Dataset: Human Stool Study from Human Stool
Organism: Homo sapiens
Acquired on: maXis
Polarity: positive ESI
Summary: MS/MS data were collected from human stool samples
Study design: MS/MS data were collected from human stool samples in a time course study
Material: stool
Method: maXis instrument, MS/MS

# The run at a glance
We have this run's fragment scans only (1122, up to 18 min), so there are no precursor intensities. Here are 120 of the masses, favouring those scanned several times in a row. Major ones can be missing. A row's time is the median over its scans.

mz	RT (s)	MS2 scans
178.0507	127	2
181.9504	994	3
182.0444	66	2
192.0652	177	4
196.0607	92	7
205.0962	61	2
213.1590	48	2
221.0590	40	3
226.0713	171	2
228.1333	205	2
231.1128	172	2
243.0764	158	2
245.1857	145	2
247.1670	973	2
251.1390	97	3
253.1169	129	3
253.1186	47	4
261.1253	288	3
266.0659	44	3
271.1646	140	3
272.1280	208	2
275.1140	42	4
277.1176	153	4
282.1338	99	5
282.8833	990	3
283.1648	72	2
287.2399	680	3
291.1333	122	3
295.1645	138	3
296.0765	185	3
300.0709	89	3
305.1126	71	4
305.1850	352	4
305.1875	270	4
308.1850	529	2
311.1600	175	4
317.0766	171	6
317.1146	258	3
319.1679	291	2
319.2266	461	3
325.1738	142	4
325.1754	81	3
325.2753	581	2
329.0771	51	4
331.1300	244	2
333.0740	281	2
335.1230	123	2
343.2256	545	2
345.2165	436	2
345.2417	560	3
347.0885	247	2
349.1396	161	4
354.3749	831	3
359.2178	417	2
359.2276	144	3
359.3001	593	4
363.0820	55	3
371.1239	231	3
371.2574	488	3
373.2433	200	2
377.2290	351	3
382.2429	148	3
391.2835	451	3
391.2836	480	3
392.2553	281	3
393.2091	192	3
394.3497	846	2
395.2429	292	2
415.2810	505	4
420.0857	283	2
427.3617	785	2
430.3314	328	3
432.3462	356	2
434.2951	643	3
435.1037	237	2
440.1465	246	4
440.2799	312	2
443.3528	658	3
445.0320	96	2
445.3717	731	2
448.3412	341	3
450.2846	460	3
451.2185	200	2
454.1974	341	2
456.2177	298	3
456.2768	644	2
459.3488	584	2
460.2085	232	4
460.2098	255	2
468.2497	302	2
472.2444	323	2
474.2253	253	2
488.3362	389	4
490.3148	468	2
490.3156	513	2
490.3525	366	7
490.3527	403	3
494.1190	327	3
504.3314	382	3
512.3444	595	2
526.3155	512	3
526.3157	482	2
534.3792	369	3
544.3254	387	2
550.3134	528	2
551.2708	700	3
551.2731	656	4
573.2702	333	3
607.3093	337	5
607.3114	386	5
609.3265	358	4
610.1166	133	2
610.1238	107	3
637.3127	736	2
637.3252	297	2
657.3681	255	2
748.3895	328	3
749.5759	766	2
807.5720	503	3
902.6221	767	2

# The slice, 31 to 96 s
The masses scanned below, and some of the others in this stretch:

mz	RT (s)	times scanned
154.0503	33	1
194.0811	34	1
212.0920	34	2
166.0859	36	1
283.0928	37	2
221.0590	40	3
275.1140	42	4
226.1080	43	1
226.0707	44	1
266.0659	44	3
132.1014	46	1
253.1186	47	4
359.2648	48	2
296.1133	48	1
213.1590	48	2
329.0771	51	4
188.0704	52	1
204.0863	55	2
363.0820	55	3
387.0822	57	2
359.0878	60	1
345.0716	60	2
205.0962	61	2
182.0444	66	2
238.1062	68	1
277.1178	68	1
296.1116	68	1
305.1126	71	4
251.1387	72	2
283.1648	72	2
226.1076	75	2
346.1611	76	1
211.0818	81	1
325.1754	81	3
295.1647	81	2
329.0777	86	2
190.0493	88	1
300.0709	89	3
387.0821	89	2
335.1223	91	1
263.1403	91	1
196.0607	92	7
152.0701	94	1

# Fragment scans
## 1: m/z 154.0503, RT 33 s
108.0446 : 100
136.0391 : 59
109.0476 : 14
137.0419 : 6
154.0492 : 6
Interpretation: Likely formula C7H7NO3 ([M+H]+, ion C7H8NO3+).
Structure candidates for C7H7NO3 [M+H]+, most likely first:
5-Aminosalicylic acid, Nc1ccc(O)c(C(=O)O)c1: 0.28
O=C1C=CC(CO)=CC1=NO: 0.10
2-Amino-5-hydroxybenzoic acid, Nc1ccc(O)cc1C(=O)O: 0.09
3-Hydroxyanthranilic acid, Nc1c(O)cccc1C(=O)O: 0.04
3-aminosalicylic acid, Nc1cccc(C(=O)O)c1O: 0.04
none of these: 0.45
Peak formulas, by exact mass:
154.0492 = C7H8NO3+ precursor
136.0391 = C7H6NO2+ loss of H2O
108.0446 = C6H6NO+ loss of CH2O2

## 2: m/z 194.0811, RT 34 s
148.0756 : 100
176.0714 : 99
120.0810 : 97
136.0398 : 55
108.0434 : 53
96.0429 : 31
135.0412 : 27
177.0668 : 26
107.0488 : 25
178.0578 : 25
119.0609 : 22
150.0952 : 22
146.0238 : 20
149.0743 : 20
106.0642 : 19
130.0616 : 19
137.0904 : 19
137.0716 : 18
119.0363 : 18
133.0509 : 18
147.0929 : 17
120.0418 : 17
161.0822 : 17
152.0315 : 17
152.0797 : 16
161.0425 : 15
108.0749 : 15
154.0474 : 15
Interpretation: Likely formula C10H11NO3 ([M+H]+, ion C10H12NO3+).
Peak formulas, by exact mass:
176.0714 = C10H10NO2+ loss of H2O
148.0756 = C9H10NO+ loss of CH2O2
136.0398 = C7H6NO2+ loss of C3H6O
120.0810 = C8H10N+ loss of C2H2O3
108.0434 = C6H6NO+ loss of C4H6O2
107.0488 = C7H7O+ loss of C3H5NO2
106.0642 = C7H8N+ loss of C3H4O3
96.0429 = C5H6NO+ loss of C5H6O2

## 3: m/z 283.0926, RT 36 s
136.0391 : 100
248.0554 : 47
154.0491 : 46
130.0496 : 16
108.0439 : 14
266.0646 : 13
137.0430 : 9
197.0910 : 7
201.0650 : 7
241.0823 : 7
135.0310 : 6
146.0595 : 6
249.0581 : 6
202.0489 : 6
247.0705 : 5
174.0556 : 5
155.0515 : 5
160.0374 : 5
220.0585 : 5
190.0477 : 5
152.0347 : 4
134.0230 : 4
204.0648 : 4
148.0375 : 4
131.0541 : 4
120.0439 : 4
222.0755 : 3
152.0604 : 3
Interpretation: Likely formula C12H14N2O6 ([M+H]+, ion C12H15N2O6+). Class: Carboxylic acids and derivatives.
Peak formulas, by exact mass:
266.0646 = C12H12NO6+ loss of NH3
248.0554 = C12H10NO5+ loss of H2O + NH3
247.0705 = C12H11N2O4+ loss of 2 H2O
241.0823 = C10H13N2O5+ loss of C2H2O
220.0585 = C11H10NO4+ loss of CH5NO2
202.0489 = C11H8NO3+
201.0650 = C11H9N2O2+
197.0910 = C9H13N2O3+ loss of C3H2O3
190.0477 = C10H8NO3+ loss of C2H7NO3
174.0556 = C10H8NO2+
160.0374 = C9H6NO2+
154.0491 = C7H8NO3+
152.0347 = C7H6NO3+
146.0595 = C9H8NO+
136.0391 = C7H6NO2+
130.0496 = C5H8NO3+
108.0439 = C6H6NO+

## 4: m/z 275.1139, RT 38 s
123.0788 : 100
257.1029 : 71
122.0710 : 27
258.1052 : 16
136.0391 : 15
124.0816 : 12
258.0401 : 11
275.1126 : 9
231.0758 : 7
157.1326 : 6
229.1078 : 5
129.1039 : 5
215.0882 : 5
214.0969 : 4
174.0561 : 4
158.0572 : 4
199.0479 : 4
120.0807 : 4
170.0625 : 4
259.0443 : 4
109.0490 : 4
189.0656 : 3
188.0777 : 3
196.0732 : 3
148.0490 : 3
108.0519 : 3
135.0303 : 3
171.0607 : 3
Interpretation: Likely formula C13H14N4O3 ([M+H]+, ion C13H15N4O3+). Class: Benzene and substituted derivatives.
Peak formulas, by exact mass:
275.1126 = C13H15N4O3+ precursor
257.1029 = C13H13N4O2+ loss of H2O
231.0758 = C12H11N2O3+ loss of CH4N2
229.1078 = C12H13N4O+ loss of CH2O2
214.0969 = C12H12N3O+ loss of CH3NO2
199.0479 = C11H7N2O2+ loss of C2H8N2O
136.0391 = C7H6NO2+
122.0710 = C6H8N3+
120.0807 = C8H10N+

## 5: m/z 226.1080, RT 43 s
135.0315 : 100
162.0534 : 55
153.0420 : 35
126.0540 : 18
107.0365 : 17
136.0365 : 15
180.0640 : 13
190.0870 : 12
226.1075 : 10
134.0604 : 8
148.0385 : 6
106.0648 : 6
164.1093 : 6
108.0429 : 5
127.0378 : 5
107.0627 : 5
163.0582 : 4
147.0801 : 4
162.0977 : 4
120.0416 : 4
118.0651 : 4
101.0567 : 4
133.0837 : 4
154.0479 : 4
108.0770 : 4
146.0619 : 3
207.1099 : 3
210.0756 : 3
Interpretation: Likely formula C11H15NO4 ([M+H]+, ion C11H16NO4+). Class: Benzene and substituted derivatives.
Peak formulas, by exact mass:
226.1075 = C11H16NO4+ precursor
190.0870 = C11H12NO2+ loss of 2 H2O
180.0640 = C9H10NO3+ loss of C2H6O
162.0534 = C9H8NO2+
148.0385 = C8H6NO2+
147.0801 = C10H11O+ loss of CH5NO3
134.0604 = C8H8NO+ loss of C3H8O3
127.0378 = C6H7O3+ loss of C5H9NO
126.0540 = C6H8NO2+
108.0429 = C6H6NO+
106.0648 = C7H8N+

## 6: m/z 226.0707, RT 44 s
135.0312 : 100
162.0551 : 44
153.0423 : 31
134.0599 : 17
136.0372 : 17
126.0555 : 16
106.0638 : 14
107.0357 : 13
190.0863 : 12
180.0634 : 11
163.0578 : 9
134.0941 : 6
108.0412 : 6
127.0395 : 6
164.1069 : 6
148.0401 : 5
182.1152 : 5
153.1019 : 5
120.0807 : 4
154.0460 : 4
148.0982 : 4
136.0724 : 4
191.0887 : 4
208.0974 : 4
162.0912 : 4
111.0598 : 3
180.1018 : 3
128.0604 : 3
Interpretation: Likely formula C10H11NO5 ([M+H]+, ion C10H12NO5+).
Structure candidates for C10H11NO5 [M+H]+, most likely first:
CC(Nc1c(O)cccc1C(=O)O)C(=O)O: 0.18
CC(Nc1cc(C(=O)O)ccc1O)C(=O)O: 0.08
5-[[(1S)-1-carboxyethyl]amino]-2-hydroxybenzoic acid, CC(Nc1ccc(O)c(C(=O)O)c1)C(=O)O: 0.05
none of these: 0.69
Peak formulas, by exact mass:
180.0634 = C9H10NO3+ loss of CH2O2
162.0551 = C9H8NO2+ loss of CH2O2 + H2O
148.0401 = C8H6NO2+ loss of C2H6O3
134.0599 = C8H8NO+ loss of C2H4O4
127.0395 = C6H7O3+ loss of C4H5NO2
126.0555 = C6H8NO2+
120.0807 = C8H10N+
106.0638 = C7H8N+

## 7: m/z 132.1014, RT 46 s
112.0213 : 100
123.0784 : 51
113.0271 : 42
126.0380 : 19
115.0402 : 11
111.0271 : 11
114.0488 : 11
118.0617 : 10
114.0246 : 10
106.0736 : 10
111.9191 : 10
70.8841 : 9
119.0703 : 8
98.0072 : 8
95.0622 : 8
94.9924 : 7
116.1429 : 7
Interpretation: The ion is C6H14NO2+. Some main peaks are unassigned, so the spectrum may be mixed.

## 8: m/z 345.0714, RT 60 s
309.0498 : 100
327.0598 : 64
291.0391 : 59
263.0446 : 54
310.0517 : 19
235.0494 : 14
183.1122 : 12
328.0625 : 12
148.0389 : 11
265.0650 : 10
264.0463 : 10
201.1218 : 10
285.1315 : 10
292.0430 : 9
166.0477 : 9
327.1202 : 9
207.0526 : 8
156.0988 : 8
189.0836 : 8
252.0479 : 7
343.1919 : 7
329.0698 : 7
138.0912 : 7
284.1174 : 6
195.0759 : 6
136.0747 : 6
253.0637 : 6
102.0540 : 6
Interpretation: Likely formula C16H12N2O7 ([M+H]+, ion C16H13N2O7+).
Peak formulas, by exact mass:
327.0598 = C16H11N2O6+ loss of H2O
309.0498 = C16H9N2O5+ loss of 2 H2O
252.0479 = C11H10NO6+ loss of C5H3NO
148.0389 = C8H6NO2+

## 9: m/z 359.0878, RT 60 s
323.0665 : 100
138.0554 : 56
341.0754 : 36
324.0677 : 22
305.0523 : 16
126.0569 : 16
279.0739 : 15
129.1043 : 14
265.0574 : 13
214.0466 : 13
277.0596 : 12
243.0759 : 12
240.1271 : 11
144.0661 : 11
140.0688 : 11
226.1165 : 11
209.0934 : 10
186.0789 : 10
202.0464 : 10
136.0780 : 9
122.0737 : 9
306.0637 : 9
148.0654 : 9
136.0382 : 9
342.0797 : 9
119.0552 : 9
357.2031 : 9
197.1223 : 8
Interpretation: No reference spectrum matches. Tentative formulas, best first: C18H16FN2O3S+, score 0.39. Precursor loses H2O to 341.0754, 2 H2O to 323.0665. Low-mass fragments fit 138.0554 C7H8NO2+.

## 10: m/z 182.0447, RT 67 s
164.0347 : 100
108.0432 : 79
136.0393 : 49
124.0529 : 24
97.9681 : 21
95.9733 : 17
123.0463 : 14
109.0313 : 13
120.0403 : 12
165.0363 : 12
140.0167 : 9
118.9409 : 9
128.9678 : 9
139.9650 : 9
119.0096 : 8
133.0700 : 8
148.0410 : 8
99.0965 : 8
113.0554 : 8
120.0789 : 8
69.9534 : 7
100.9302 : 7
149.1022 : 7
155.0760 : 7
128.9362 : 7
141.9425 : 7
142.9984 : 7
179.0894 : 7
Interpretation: Likely formula C8H7NO4 ([M+H]+, ion C8H8NO4+).
Structure candidates for C8H7NO4 [M+H]+, most likely first:
O=C(O)c1ncc2c(c1O)COC2 (in silico): 0.05
4-aminophthalic acid, Nc1ccc(C(=O)O)c(C(=O)O)c1: 0.04
5-formyl-3-hydroxy-2-methylpyridine-4-carboxylic acid, Cc1ncc(C=O)c(C(=O)O)c1O: 0.04
none of these: 0.87
Peak formulas, by exact mass:
164.0347 = C8H6NO3+ loss of H2O
136.0393 = C7H6NO2+ loss of CH2O2
108.0432 = C6H6NO+ loss of C2H2O3

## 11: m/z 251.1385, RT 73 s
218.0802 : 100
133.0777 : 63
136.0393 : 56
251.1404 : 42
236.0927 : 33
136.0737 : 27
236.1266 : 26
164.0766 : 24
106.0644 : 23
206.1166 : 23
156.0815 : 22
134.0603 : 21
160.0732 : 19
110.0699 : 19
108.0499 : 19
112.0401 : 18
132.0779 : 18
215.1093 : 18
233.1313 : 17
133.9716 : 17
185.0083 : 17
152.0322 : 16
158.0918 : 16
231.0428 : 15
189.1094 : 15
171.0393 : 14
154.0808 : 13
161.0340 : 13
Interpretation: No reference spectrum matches. No confident formula. Precursor loses CH3NO to 206.1166. Low-mass fragments fit 112.0401 C5H6NO2+.

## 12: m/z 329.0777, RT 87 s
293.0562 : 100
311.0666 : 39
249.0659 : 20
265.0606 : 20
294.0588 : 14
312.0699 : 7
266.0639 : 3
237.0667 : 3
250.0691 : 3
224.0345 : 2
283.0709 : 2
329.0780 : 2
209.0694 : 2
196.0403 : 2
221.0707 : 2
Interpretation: Likely formula C16H12N2O6 ([M+H]+, ion C16H13N2O6+).
Structure candidates for C16H12N2O6 [M+H]+, most likely first:
Actinocin, Cc1c2oc3c(C)ccc(C(=O)O)c3nc-2c(C(=O)O)c(N)c1=O: 0.11
none of these: 0.89
Peak formulas, by exact mass:
329.0780 = C16H13N2O6+ precursor
311.0666 = C16H11N2O5+ loss of H2O
293.0562 = C16H9N2O4+ loss of 2 H2O
265.0606 = C15H9N2O3+ loss of CH2O2 + H2O
249.0659 = C15H9N2O2+ loss of CH4O4

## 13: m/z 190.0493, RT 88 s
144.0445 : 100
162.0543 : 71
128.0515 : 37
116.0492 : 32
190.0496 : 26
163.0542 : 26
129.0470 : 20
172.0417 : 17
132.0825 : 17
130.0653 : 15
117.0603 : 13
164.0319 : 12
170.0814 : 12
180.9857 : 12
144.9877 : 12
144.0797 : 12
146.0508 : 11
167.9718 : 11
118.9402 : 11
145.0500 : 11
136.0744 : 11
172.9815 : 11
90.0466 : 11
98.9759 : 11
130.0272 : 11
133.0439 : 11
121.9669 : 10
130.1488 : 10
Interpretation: The ion is C10H8NO3+. Some main peaks are unassigned, so the spectrum may be mixed.

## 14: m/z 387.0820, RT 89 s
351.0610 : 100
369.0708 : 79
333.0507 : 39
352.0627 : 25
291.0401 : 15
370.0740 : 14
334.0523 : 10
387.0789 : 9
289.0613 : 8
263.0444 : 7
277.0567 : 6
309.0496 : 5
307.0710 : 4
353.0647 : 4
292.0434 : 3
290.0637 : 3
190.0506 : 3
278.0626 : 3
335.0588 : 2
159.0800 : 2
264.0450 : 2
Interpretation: Likely formula C18H14N2O8 ([M+H]+, ion C18H15N2O8+).
Peak formulas, by exact mass:
387.0789 = C18H15N2O8+ precursor
369.0708 = C18H13N2O7+ loss of H2O
351.0610 = C18H11N2O6+ loss of 2 H2O
309.0496 = C16H9N2O5+ loss of C2H6O3
307.0710 = C17H11N2O4+ loss of CH4O4
289.0613 = C17H9N2O3+

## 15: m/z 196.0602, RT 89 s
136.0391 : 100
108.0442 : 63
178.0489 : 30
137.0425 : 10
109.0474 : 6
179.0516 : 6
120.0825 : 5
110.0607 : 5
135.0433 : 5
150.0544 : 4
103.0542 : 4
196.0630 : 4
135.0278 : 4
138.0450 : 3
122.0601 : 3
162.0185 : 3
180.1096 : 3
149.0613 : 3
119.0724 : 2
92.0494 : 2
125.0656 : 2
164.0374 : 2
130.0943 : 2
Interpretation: Likely N-Acetyl Mesalazine, CC(=O)Nc1ccc(O)c(C(=O)O)c1 (C9H9NO4, [M+H]+).
Structure candidates for C9H9NO4 [M+H]+, most likely first:
N-Acetyl Mesalazine, CC(=O)Nc1ccc(O)c(C(=O)O)c1: 0.83
none of these: 0.17
Peak formulas, by exact mass:
178.0489 = C9H8NO3+ loss of H2O
150.0544 = C8H8NO2+ loss of CH2O2
136.0391 = C7H6NO2+ loss of C2H4O2
135.0433 = C8H7O2+ loss of CH3NO2
110.0607 = C6H8NO+ loss of C3H2O3
108.0442 = C6H6NO+ loss of C3H4O3
103.0542 = C8H7+ loss of CH3NO4

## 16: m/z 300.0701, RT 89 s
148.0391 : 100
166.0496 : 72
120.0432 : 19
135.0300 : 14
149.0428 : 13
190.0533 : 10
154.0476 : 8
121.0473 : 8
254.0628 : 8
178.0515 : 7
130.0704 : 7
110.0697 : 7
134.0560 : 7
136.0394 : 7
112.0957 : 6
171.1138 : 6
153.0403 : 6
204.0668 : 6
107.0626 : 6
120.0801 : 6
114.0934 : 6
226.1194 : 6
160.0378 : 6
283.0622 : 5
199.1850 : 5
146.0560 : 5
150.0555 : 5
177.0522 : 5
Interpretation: Likely formula C12H13NO8 ([M+H]+, ion C12H14NO8+).
Structure candidates for C12H13NO8 [M+H]+, most likely first:
2-(4,5-dimethoxy-2-nitrophenyl)butanedioic acid, COc1cc(C(CC(=O)O)C(=O)O)c([N+](=O)[O-])cc1OC: 0.38
COc1cc(COCC(=O)C(=O)O)c([N+](=O)[O-])cc1OC (in silico): 0.05
none of these: 0.57
Peak formulas, by exact mass:
254.0628 = C11H12NO6+ loss of CH2O2
166.0496 = C8H8NO3+
160.0378 = C9H6NO2+
153.0403 = C4H9O6+
150.0555 = C8H8NO2+
148.0391 = C8H6NO2+
136.0394 = C7H6NO2+
120.0801 = C8H10N+
120.0432 = C7H6NO+

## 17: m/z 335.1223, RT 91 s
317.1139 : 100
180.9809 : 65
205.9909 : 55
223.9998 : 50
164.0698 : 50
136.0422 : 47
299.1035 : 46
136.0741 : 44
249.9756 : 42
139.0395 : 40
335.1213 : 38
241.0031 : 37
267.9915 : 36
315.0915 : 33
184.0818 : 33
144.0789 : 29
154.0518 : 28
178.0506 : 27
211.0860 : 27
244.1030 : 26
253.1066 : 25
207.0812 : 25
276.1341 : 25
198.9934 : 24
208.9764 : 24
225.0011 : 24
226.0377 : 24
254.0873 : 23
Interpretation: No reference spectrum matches. No confident formula. Precursor loses H2O to 317.1139.

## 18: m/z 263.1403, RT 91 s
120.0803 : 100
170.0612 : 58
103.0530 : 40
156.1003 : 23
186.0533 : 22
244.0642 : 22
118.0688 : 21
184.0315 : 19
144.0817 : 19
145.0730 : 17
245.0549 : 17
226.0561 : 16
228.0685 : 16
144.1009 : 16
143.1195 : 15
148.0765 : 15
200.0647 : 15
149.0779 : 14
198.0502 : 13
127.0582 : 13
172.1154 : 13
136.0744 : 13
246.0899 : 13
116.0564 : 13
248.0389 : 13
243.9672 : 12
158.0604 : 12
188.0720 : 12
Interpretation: Ion formula probably C14H19N2O3+. This scan alone may not settle the call.
Peak formulas, by exact mass:
186.0533 = C11H8NO2+
158.0604 = C10H8NO+
156.1003 = C8H14NO2+
148.0765 = C9H10NO+
144.1009 = C7H14NO2+
144.0817 = C10H10N+
136.0744 = C8H10NO+
120.0803 = C8H10N+
103.0530 = C8H7+

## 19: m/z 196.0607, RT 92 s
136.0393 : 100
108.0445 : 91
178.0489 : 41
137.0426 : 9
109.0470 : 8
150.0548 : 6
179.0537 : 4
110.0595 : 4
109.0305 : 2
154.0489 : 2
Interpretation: Level 3: C9H9NO4 | [M+H]+ | N-Acetyl Mesalazine or isomer | CC(=O)Nc1ccc(O)c(C(=O)O)c1.
Peak formulas, by exact mass:
178.0489 = C9H8NO3+ loss of H2O
154.0489 = C7H8NO3+ loss of C2H2O
150.0548 = C8H8NO2+ loss of CH2O2
136.0393 = C7H6NO2+ loss of C2H4O2
110.0595 = C6H8NO+ loss of C3H2O3
108.0445 = C6H6NO+ loss of C3H4O3

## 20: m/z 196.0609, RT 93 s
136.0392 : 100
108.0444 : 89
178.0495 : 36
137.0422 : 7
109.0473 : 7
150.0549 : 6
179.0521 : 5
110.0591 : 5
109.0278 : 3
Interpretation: C9H9NO4, [M+H]+: N-Acetyl Mesalazine or an isomer (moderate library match). CC(=O)Nc1ccc(O)c(C(=O)O)c1.
Peak formulas, by exact mass:
178.0495 = C9H8NO3+ loss of H2O
150.0549 = C8H8NO2+ loss of CH2O2
136.0392 = C7H6NO2+ loss of C2H4O2
110.0591 = C6H8NO+ loss of C3H2O3
108.0444 = C6H6NO+ loss of C3H4O3

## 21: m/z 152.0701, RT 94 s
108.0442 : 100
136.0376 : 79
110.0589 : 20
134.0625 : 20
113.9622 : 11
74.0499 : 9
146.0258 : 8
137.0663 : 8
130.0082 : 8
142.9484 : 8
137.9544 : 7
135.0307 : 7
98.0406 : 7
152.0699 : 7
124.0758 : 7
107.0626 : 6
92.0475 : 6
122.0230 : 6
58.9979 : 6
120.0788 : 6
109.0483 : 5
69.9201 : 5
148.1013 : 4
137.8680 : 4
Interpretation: Ion formula probably C8H10NO2+. Possibly formed in the source.
Peak formulas, by exact mass:
152.0699 = C8H10NO2+ precursor
136.0376 = C7H6NO2+ loss of CH4
124.0758 = C7H10NO+ loss of CO
122.0230 = C6H4NO2+ loss of C2H6
110.0589 = C6H8NO+ loss of C2H2O
108.0442 = C6H6NO+ loss of C2H4O

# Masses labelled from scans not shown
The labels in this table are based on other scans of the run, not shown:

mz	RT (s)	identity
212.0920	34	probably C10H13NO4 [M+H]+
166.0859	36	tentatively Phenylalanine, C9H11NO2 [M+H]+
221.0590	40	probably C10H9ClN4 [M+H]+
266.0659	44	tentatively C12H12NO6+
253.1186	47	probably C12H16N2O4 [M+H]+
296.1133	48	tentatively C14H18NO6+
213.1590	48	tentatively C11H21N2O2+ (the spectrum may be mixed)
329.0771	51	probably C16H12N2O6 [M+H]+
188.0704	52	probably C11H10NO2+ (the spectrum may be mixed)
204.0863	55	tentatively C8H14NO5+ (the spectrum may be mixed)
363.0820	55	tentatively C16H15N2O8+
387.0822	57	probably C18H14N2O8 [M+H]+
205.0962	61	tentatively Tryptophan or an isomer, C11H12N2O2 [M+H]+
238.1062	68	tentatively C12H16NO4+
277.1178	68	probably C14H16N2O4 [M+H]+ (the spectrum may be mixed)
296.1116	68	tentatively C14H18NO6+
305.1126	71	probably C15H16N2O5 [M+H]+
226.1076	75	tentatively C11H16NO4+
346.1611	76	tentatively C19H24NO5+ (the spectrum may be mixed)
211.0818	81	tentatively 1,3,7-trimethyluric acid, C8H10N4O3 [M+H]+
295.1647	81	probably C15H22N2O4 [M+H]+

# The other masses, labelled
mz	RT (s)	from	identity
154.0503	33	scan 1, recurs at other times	probably C7H7NO3 [M+H]+ (perhaps background, or a peak's tail)
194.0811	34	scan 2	probably C10H11NO3 [M+H]+
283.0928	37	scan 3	probably C12H14N2O6 [M+H]+
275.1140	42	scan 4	probably C13H14N4O3 [M+H]+
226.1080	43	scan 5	probably C11H15NO4 [M+H]+
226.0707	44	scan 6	probably C10H11NO5 [M+H]+
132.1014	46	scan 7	probably C6H14NO2+ (the spectrum may be mixed)
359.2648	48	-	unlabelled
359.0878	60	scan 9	unlabelled
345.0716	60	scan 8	probably C16H12N2O7 [M+H]+
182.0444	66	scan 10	probably C8H7NO4 [M+H]+
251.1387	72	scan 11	unlabelled
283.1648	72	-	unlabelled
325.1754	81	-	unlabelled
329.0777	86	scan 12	probably C16H12N2O6 [M+H]+
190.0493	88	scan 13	probably C10H8NO3+ (the spectrum may be mixed)
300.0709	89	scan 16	probably C12H13NO8 [M+H]+
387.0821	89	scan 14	probably C18H14N2O8 [M+H]+
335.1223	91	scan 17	unlabelled
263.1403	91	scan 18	tentatively C14H19N2O3+
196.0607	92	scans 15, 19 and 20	likely N-Acetyl Mesalazine, C9H9NO4 [M+H]+
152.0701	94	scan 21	tentatively C8H10NO2+